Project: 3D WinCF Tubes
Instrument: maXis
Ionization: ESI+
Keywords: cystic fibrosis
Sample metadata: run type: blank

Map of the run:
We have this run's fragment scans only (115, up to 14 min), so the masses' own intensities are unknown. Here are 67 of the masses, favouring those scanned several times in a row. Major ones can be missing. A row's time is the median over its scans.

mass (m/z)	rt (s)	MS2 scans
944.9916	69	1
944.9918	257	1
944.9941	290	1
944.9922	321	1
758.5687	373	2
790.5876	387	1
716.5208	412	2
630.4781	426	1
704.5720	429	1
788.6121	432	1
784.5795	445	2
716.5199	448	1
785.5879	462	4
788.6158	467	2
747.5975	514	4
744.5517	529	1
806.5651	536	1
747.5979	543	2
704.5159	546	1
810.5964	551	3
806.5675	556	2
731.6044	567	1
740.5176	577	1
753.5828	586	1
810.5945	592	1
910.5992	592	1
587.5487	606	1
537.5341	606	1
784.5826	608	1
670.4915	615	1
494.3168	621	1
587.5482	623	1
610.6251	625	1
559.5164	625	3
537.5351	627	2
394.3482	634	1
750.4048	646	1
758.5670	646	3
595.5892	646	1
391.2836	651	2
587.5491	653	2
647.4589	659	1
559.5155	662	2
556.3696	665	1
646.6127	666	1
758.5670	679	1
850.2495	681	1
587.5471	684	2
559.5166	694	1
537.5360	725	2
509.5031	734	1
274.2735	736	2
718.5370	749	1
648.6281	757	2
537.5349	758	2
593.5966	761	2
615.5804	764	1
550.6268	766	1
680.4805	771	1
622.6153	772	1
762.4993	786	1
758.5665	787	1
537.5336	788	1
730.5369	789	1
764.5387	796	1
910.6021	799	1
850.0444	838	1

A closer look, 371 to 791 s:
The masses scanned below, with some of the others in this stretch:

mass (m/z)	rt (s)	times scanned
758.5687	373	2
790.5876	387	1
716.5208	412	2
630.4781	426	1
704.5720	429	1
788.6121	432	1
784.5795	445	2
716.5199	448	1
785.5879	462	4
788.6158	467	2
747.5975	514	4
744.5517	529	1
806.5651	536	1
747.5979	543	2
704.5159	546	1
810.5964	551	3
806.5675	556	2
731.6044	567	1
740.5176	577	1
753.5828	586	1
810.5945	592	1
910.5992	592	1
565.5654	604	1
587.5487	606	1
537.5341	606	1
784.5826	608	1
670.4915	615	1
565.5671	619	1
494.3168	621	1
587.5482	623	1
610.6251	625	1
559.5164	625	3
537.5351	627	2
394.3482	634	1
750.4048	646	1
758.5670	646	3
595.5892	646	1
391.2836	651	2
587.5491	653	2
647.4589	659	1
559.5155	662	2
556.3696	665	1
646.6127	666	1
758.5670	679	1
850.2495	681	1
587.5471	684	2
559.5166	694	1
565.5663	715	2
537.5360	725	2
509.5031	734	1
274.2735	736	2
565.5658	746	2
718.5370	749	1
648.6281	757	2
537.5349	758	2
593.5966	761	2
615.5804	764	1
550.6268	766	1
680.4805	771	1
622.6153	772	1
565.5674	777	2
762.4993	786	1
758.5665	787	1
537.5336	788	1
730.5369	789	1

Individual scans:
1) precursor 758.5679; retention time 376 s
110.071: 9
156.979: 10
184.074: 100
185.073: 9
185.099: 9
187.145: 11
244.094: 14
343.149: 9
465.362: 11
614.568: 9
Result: Level 3: PC 34:2 | C42H80NO8P | [M+H]+.
Peaks:
  614.568 C37H76NO5+

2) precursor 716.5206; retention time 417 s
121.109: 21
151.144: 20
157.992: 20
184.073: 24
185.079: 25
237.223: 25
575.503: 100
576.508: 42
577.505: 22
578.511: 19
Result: Ion formula probably C39H75NO8P+.

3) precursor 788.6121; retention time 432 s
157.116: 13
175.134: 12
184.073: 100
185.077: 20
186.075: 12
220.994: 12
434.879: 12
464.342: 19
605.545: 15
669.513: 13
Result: Level 3: PC 36:1 | C44H86NO8P | [M+H]+.

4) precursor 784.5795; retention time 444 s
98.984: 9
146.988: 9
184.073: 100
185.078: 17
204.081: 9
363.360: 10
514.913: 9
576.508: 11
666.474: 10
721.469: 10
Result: Likely formula C44H82NO8P ([M+H]+, ion C44H83NO8P+). Class: Glycerophospholipids.
Peaks:
  98.984 H4O4P+
  204.081 C15H10N+
  363.360 C25H47O+
  576.508 C33H71NO4P+

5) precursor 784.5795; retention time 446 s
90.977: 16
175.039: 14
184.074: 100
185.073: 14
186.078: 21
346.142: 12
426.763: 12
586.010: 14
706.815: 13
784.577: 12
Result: Ion formula probably C44H83NO8P+. A better scan would help confirm this.

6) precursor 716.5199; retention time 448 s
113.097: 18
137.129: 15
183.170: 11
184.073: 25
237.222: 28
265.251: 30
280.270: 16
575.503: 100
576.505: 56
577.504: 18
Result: Composition C39H75NO8P+; not identified further. Class: Glycerophospholipids.
Peaks:
  113.097 C7H13O+
  237.222 C16H29O+
  265.251 C18H33O+
  575.503 C37H67O4+
  576.505 C33H71NO4P+

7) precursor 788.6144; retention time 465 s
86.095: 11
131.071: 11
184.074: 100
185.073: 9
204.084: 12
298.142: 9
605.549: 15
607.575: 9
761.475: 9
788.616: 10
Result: Level 3: PC 36:1 | C44H86NO8P | [M+H]+. Only the total of carbons and double bonds is known.
Peaks:
  86.095 C5H12N+
  131.071 C6H11O3+
  605.549 C39H73O4+
  607.575 C43H75O+
  788.616 C44H87NO8P+ (precursor)

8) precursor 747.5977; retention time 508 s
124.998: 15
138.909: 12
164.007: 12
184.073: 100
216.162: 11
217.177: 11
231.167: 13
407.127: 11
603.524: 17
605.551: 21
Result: Tentatively the lipid SM 36:0;O4 (C41H85N2O8P, [M+H-H2O]+).
Peaks:
  124.998 C4HN2O3+
  217.177 C12H25O3+

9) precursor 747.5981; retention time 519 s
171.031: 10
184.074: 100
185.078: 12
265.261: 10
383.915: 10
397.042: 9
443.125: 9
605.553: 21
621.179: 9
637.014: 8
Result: Ion formula probably C41H84N2O7P+.
Peaks:
  265.261 C17H33N2+

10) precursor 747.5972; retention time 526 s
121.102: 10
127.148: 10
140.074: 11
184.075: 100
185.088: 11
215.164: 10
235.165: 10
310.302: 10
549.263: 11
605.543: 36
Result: Small ions: 127.148 C9H19+, 121.102 C9H13+.

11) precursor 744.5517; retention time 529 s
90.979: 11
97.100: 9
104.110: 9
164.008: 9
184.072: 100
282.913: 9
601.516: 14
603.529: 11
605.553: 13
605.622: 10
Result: Ion formula probably C41H79NO8P+. Class: Glycerophospholipids.
Peaks:
  97.100 C7H13+
  601.516 C39H69O4+
  603.529 C39H71O4+
  605.553 C39H73O4+

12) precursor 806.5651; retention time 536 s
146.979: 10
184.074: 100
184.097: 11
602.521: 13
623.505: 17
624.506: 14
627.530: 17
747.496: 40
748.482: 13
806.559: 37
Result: Likely formula C46H80NO8P ([M+H]+, ion C46H81NO8P+). Class: Glycerophospholipids.
Peaks:
  184.097 C9H14NO3+
  602.521 C35H73NO4P+
  623.505 C41H67O4+
  624.506 C37H71NO4P+
  627.530 C41H71O4+
  747.496 C43H72O8P+ (C3H9N lost)
  748.482 C42H71NO8P+ (C4H10 lost)
  806.559 C46H81NO8P+ (precursor)

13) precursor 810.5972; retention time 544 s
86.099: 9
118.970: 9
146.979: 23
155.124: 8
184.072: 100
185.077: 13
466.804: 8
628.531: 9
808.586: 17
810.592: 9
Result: Probably PC 38:4, C46H84NO8P, as [M+H]+.
Peaks:
  628.531 C40H70NO4+

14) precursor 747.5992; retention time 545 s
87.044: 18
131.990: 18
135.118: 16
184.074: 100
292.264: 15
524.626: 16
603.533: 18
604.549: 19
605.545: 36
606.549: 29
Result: Tentatively the lipid SM 36:0;O4 (C41H85N2O8P, [M+H-H2O]+).
Peaks:
  87.044 C4H7O2+
  292.264 C19H34NO+

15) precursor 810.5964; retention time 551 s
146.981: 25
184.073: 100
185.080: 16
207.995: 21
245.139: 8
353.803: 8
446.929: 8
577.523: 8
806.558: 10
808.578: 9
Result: Probably PC 38:4, C46H84NO8P, as [M+H]+.
Peaks:
  245.139 C12H21O5+

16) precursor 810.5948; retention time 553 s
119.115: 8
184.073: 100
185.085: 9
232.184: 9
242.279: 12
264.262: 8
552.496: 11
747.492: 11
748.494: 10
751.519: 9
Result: Tentatively the lipid PC 38:4 (C46H84NO8P, [M+H]+).
Peaks:
  552.496 C34H66NO4+
  751.519 C43H76O8P+ (C3H9N lost)

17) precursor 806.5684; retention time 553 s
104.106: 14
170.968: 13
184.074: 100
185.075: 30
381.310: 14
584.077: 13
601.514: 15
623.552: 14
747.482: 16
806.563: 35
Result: Probably PC 38:6, C46H80NO8P, as [M+H]+.
Peaks:
  104.106 C5H14NO+
  170.968 C2H4O7P+
  381.310 C20H46O4P+
  601.514 C39H69O4+
  623.552 C39H76O3P+
  806.563 C46H81NO8P+ (precursor)

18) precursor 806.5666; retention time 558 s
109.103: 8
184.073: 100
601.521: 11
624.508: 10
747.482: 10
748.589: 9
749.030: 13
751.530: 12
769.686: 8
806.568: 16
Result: Probably PC 38:6, C46H80NO8P, as [M+H]+.
Peaks:
  601.521 C39H69O4+
  751.530 C43H76O8P+ (C3H5N lost)
  806.568 C46H81NO8P+ (precursor)

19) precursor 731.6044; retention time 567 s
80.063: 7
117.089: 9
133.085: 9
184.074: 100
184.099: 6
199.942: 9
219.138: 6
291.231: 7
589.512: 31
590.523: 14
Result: Ion formula probably C41H84N2O6P+. Class: Sphingolipids.
Peaks:
  219.138 C14H19O2+
  291.231 C19H31O2+
  590.523 C34H73NO4P+

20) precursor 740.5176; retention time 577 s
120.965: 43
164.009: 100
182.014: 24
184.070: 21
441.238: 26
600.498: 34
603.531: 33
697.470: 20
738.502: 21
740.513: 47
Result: Ion formula probably C41H75NO8P+. A better scan would help confirm this.
Peaks:
  164.009 C4H7NO4P+
  441.238 C23H38O6P+
  600.498 C38H66NO4+
  603.531 C39H71O4+
  740.513 C41H75NO8P+ (precursor)

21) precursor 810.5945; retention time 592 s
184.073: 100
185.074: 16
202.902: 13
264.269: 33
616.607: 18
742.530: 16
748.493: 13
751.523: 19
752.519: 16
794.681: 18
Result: Tentatively the lipid PC 38:4 (C46H84NO8P, [M+H]+). A better scan would help confirm this.
Peaks:
  264.269 C18H34N+
  742.530 C41H77NO8P+ (C5H8 lost)
  751.523 C43H76O8P+ (C3H9N lost)
  752.519 C42H75NO8P+ (C4H10 lost)

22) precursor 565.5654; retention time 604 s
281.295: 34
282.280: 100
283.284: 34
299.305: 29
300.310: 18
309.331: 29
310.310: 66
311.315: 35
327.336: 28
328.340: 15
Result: Ion formula probably C36H73N2O2+.
Peaks:
  281.295 C18H37N2+
  282.280 C18H36NO+
  299.305 C18H39N2O+
  310.310 C20H40NO+
  327.336 C20H43N2O+
Structure candidates for C36H72N2O2 [M+H]+, most likely first:
  0.29 N-[2-(hexadecanoylamino)ethyl]octadecanamide, CCCCCCCCCCCCCCCCCC(=O)NCCNC(=O)CCCCCCCCCCCCCCC
  0.06 N-[4-(hexadecanoylamino)butyl]hexadecanamide, CCCCCCCCCCCCCCCC(=O)NCCCCNC(=O)CCCCCCCCCCCCCCC
  0.65 something else

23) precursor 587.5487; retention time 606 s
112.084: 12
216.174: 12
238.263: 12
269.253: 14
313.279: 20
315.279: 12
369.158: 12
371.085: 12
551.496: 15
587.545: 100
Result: Ion formula probably C36H72N2NaO2+. This ion alone may not settle the call.

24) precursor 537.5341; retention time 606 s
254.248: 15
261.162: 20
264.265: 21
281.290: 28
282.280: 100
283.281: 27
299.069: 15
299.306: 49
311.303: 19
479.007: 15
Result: Ion formula probably C34H69N2O2+. The call may need more than this one scan. Much of the strong signal is not assigned to this ion.

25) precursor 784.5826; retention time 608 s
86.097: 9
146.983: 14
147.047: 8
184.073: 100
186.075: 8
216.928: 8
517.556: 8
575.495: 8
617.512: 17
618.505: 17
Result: Probably PC 36:3, C44H82NO8P, as [M+H]+.
Peaks:
  86.097 C5H12N+
  146.983 C4H4O4P+
  617.512 C39H69O5+
  618.505 C38H68NO5+

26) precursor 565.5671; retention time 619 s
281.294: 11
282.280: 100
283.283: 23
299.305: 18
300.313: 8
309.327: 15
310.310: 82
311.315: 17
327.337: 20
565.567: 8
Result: Likely N-[2-(hexadecanoylamino)ethyl]octadecanamide, CCCCCCCCCCCCCCCCCC(=O)NCCNC(=O)CCCCCCCCCCCCCCC or a close isomer (C36H72N2O2, [M+H]+).
Peaks:
  281.294 C18H37N2+
  282.280 C18H36NO+
  299.305 C18H39N2O+
  309.327 C20H41N2+
  310.310 C20H40NO+
  327.337 C20H43N2O+
  565.567 C36H73N2O2+ (precursor)

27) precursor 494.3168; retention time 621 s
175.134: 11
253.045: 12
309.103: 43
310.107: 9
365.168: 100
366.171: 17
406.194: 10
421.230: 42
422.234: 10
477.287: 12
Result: Mass differences fit NH3 to 477.287.

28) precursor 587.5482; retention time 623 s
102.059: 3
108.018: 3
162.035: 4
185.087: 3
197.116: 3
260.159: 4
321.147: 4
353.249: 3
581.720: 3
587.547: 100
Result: Composition C36H72N2NaO2+; not identified further. This ion alone may not settle the call.

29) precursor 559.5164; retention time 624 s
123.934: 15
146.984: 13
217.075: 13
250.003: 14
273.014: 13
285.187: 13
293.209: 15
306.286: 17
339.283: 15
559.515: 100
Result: Composition C34H68N2NaO2+; not identified further. This ion alone may not settle the call.

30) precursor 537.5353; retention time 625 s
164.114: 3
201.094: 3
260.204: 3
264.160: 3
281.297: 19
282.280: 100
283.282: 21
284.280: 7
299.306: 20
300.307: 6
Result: Tentatively N-[2-(hexadecanoylamino)ethyl]hexadecanamide, CCCCCCCCCCCCCCCC(=O)NCCNC(=O)CCCCCCCCCCCCCCC or a related isomer (C34H68N2O2, [M+H]+). A better scan would help confirm this.
Peaks:
  282.280 C18H36NO+
  299.306 C18H39N2O+
Structure candidates for C34H68N2O2 [M+H]+, most likely first:
  0.32 N-[2-(hexadecanoylamino)ethyl]hexadecanamide, CCCCCCCCCCCCCCCC(=O)NCCNC(=O)CCCCCCCCCCCCCCC
  0.68 something else

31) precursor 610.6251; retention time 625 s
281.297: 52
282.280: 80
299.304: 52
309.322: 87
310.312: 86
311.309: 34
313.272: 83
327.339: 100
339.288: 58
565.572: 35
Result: No annotation.

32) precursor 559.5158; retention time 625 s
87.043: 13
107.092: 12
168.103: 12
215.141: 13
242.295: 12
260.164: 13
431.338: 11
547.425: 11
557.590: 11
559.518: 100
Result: Comes out with scan 30, and together they fit one molecule, C34H68N2O2, as [M+H]+ there and [M+Na]+ here. The ion is then C34H68N2NaO2+.

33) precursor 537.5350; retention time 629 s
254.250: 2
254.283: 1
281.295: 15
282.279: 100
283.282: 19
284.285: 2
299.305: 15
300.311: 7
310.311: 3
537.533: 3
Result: Tentatively N-[2-(hexadecanoylamino)ethyl]hexadecanamide, CCCCCCCCCCCCCCCC(=O)NCCNC(=O)CCCCCCCCCCCCCCC or a related isomer (C34H68N2O2, [M+H]+). Class: Fatty Acyls.
Peaks:
  281.295 C18H37N2+
  282.279 C18H36NO+
  299.305 C18H39N2O+
  537.533 C34H69N2O2+ (precursor)

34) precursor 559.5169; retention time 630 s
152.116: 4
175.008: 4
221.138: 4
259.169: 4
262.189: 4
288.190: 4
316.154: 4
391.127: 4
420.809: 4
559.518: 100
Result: Comes out with scan 30, and together they fit one molecule, C34H68N2O2, as [M+H]+ there and [M+Na]+ here. That would make the ion C34H68N2NaO2+.

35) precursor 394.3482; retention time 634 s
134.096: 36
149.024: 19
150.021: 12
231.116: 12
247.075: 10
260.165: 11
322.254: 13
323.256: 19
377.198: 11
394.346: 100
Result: Composition C28H44N+; not identified further. A better scan would help confirm this.

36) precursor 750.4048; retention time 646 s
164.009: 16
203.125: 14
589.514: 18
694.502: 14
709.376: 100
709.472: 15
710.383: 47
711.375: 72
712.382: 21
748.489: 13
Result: No confident match or formula.

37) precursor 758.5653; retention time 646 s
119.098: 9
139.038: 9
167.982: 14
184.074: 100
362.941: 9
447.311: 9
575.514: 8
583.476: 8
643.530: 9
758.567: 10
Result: phosphatidylcholine; PC 34:2; C42H80NO8P; [M+H]+.
Peaks:
  139.038 C7H7O3+
  643.530 C41H71O5+
  758.567 C42H81NO8P+ (precursor)

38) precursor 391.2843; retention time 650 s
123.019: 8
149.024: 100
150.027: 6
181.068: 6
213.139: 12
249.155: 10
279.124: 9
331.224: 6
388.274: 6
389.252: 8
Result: Ion formula probably C24H39O4+. Class: Benzene and substituted derivatives.
Peaks:
  149.024 C8H5O3+
  331.224 C21H31O3+ (C3H8O lost)

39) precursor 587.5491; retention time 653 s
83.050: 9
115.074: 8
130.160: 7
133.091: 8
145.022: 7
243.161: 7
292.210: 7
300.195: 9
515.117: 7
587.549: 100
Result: Composition C36H72N2NaO2+; not identified further. This ion alone may not settle the call.

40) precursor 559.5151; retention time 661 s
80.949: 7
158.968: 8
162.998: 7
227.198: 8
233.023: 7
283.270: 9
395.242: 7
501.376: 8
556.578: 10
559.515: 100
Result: Ion formula probably C34H68N2NaO2+. This ion alone may not settle the call.

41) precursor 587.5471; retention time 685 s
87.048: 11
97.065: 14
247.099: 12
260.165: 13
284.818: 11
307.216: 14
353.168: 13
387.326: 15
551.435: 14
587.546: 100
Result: Composition C36H72N2NaO2+; not identified further. This ion alone may not settle the call.

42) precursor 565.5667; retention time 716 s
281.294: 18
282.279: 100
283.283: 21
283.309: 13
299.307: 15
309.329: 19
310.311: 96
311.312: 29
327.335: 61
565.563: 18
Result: Ion formula probably C36H73N2O2+.
Peaks:
  281.294 C18H37N2+
  282.279 C18H36NO+
  283.309 C18H39N2+
  299.307 C18H39N2O+
  310.311 C20H40NO+
  327.335 C20H43N2O+
  565.563 C36H73N2O2+ (precursor)
Structure candidates for C36H72N2O2 [M+H]+, most likely first:
  0.20 N-[2-(hexadecanoylamino)ethyl]octadecanamide, CCCCCCCCCCCCCCCCCC(=O)NCCNC(=O)CCCCCCCCCCCCCCC
  0.14 N-[4-(hexadecanoylamino)butyl]hexadecanamide, CCCCCCCCCCCCCCCC(=O)NCCCCNC(=O)CCCCCCCCCCCCCCC
  0.66 something else

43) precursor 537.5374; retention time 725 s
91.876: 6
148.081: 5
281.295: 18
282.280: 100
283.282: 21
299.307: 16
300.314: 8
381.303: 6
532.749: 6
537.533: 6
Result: Likely formula C34H68N2O2 ([M+H]+, ion C34H69N2O2+). A better scan would help confirm this.
Peaks:
  281.295 C18H37N2+
  282.280 C18H36NO+
  299.307 C18H39N2O+
  537.533 C34H69N2O2+ (precursor)
Structure candidates for C34H68N2O2 [M+H]+, most likely first:
  0.21 N-[2-(hexadecanoylamino)ethyl]hexadecanamide, CCCCCCCCCCCCCCCC(=O)NCCNC(=O)CCCCCCCCCCCCCCC
  0.03 2-hexyl-N-[2-(2-hexyldecanoylamino)ethyl]decanamide, CCCCCCCCC(CCCCCC)C(=O)NCCNC(=O)C(CCCCCC)CCCCCCCC
  0.76 something else

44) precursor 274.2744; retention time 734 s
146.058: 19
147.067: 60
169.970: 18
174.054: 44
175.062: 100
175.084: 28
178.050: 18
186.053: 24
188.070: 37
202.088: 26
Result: Unknown.

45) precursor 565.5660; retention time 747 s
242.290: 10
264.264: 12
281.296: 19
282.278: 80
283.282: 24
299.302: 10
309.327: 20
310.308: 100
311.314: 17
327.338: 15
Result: Ion formula probably C36H73N2O2+.
Peaks:
  281.296 C18H37N2+
  282.278 C18H36NO+
  299.302 C18H39N2O+
  309.327 C20H41N2+
  310.308 C20H40NO+
  327.338 C20H43N2O+
Structure candidates for C36H72N2O2 [M+H]+, most likely first:
  0.19 N-[2-(hexadecanoylamino)ethyl]octadecanamide, CCCCCCCCCCCCCCCCCC(=O)NCCNC(=O)CCCCCCCCCCCCCCC
  0.09 N-[4-(hexadecanoylamino)butyl]hexadecanamide, CCCCCCCCCCCCCCCC(=O)NCCCCNC(=O)CCCCCCCCCCCCCCC
  0.72 something else

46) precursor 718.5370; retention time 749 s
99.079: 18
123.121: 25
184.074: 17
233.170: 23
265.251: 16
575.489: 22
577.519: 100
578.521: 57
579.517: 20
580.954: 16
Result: Composition C39H77NO8P+; not identified further. Class: Glycerophospholipids.
Peaks:
  99.079 C6H11O+
  265.251 C18H33O+
  577.519 C37H69O4+
  578.521 C33H73NO4P+

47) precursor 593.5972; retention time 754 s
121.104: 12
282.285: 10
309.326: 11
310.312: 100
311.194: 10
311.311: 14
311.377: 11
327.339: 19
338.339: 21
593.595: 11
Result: Unknown.

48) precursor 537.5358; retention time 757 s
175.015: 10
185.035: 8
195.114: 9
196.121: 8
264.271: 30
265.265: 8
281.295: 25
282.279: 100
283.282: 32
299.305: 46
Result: Ion formula probably C34H69N2O2+.
Peaks:
  265.265 C17H33N2+
  281.295 C18H37N2+
  282.279 C18H36NO+
  299.305 C18H39N2O+
Structure candidates for C34H68N2O2 [M+H]+, most likely first:
  0.20 N-[2-(hexadecanoylamino)ethyl]hexadecanamide, CCCCCCCCCCCCCCCC(=O)NCCNC(=O)CCCCCCCCCCCCCCC
  0.03 2-hexyl-N-[2-(2-hexyldecanoylamino)ethyl]decanamide, CCCCCCCCC(CCCCCC)C(=O)NCCNC(=O)C(CCCCCC)CCCCCCCC
  0.77 something else

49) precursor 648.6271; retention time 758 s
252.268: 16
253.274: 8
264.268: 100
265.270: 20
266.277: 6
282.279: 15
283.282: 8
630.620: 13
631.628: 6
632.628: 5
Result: Fragments are those of a ceramide. Mass fits Cer 18:1;O2/24:1, C42H81NO3, as [M+H]+.
Peaks:
  252.268 C17H34N+
  264.268 C18H34N+
  282.279 C18H36NO+
  630.620 C42H80NO2+ (H2O lost)

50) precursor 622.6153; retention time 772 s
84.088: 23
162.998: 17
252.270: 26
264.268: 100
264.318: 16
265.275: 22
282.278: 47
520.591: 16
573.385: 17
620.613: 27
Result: The fragments point to ceramide: Cer 18:1;O2/22:0, C40H79NO3, [M+H]+. Double-bond positions are not determined.
Peaks:
  252.270 C17H34N+
  264.268 C18H34N+
  282.278 C18H36NO+

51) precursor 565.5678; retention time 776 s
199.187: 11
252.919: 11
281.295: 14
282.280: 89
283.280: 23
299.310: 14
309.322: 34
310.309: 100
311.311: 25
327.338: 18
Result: Ion formula probably C36H73N2O2+. The call may need more than this one scan.
Peaks:
  281.295 C18H37N2+
  282.280 C18H36NO+
  310.309 C20H40NO+
  327.338 C20H43N2O+
Structure candidates for C36H72N2O2 [M+H]+, most likely first:
  0.10 N-[2-(hexadecanoylamino)ethyl]octadecanamide, CCCCCCCCCCCCCCCCCC(=O)NCCNC(=O)CCCCCCCCCCCCCCC
  0.04 CCCCCCCCCCCCCCCC(=O)NCCN(CC)C(=O)CCCCCCCCCCCCCCC (in silico)
  0.86 something else

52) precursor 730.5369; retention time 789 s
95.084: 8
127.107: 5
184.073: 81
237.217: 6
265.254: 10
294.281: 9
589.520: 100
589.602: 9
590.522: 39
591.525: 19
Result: Composition C40H77NO8P+; not identified further. Class: Glycerophospholipids.
Peaks:
  589.520 C38H69O4+

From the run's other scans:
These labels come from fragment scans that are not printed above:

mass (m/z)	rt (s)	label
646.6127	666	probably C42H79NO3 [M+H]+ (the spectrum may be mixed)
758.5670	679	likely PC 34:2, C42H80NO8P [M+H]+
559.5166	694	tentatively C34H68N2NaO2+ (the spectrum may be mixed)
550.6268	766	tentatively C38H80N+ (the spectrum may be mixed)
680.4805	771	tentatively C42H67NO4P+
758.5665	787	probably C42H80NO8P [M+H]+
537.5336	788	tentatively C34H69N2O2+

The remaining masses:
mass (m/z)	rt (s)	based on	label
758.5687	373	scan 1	PC 34:2, C42H80NO8P [M+H]+
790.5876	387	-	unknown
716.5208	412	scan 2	tentatively C39H75NO8P+
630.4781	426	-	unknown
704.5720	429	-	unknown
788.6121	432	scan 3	PC 36:1, C44H86NO8P [M+H]+
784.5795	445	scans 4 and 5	probably C44H82NO8P [M+H]+
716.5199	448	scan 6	C39H75NO8P+
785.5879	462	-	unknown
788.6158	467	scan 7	PC 36:1, C44H86NO8P [M+H]+
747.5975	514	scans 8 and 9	tentatively SM 36:0;O4, C41H85N2O8P [M+H-H2O]+
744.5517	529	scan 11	tentatively C41H79NO8P+
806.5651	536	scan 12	probably C46H80NO8P [M+H]+
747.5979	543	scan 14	tentatively SM 36:0;O4, C41H85N2O8P [M+H-H2O]+
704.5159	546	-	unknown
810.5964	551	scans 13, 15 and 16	likely PC 38:4, C46H84NO8P [M+H]+
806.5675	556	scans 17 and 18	likely PC 38:6, C46H80NO8P [M+H]+
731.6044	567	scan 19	tentatively C41H84N2O6P+
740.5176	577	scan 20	tentatively C41H75NO8P+
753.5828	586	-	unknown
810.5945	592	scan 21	tentatively PC 38:4, C46H84NO8P [M+H]+
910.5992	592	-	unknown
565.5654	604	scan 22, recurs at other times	tentatively C36H73N2O2+ (perhaps background, or a peak's tail)
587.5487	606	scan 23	tentatively C36H72N2NaO2+
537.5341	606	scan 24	tentatively C34H69N2O2+ (the spectrum may be mixed)
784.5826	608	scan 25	likely PC 36:3, C44H82NO8P [M+H]+
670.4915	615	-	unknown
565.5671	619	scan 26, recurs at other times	likely N-[2-(hexadecanoylamino)ethyl]octadecanamide or an isomer, C36H72N2O2 [M+H]+, usually a lab contaminant (perhaps background, or a peak's tail)
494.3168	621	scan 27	unknown
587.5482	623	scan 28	probably C36H72N2NaO2+
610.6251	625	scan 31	unknown
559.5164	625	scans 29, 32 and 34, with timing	probably [M+Na]+ of the molecule that gives 537.5351 (tentatively N-[2-(hexadecanoylamino)ethyl]hexadecanamide or an isomer), usually a lab contaminant
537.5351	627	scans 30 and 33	tentatively N-[2-(hexadecanoylamino)ethyl]hexadecanamide or an isomer, C34H68N2O2 [M+H]+, usually a lab contaminant
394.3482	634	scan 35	probably C28H44N+
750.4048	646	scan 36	unknown
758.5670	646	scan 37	PC 34:2, C42H80NO8P [M+H]+
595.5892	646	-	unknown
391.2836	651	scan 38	tentatively C24H39O4+
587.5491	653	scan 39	probably C36H72N2NaO2+
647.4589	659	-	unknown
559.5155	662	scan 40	tentatively C34H68N2NaO2+
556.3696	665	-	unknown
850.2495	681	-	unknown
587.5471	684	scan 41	probably C36H72N2NaO2+
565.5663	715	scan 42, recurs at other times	tentatively C36H73N2O2+ (perhaps background, or a peak's tail)
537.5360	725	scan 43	probably C34H68N2O2 [M+H]+
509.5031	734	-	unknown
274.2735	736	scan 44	unknown
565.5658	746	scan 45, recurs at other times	tentatively C36H73N2O2+ (perhaps background, or a peak's tail)
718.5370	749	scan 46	C39H77NO8P+
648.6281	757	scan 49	Cer 18:1;O2/24:1, C42H81NO3 [M+H]+
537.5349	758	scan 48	tentatively C34H69N2O2+
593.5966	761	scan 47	unknown
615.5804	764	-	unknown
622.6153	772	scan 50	Cer 18:1;O2/22:0, C40H79NO3 [M+H]+
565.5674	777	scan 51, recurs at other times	tentatively C36H73N2O2+ (perhaps background, or a peak's tail)
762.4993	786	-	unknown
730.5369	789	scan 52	C40H77NO8P+

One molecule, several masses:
- At 627 s, 2 masses probably come from one molecule, tentatively N-[2-(hexadecanoylamino)ethyl]hexadecanamide or an isomer (C34H68N2O2), usually a lab contaminant: 537.5351 [M+H]+ and 559.5164 [M+Na]+.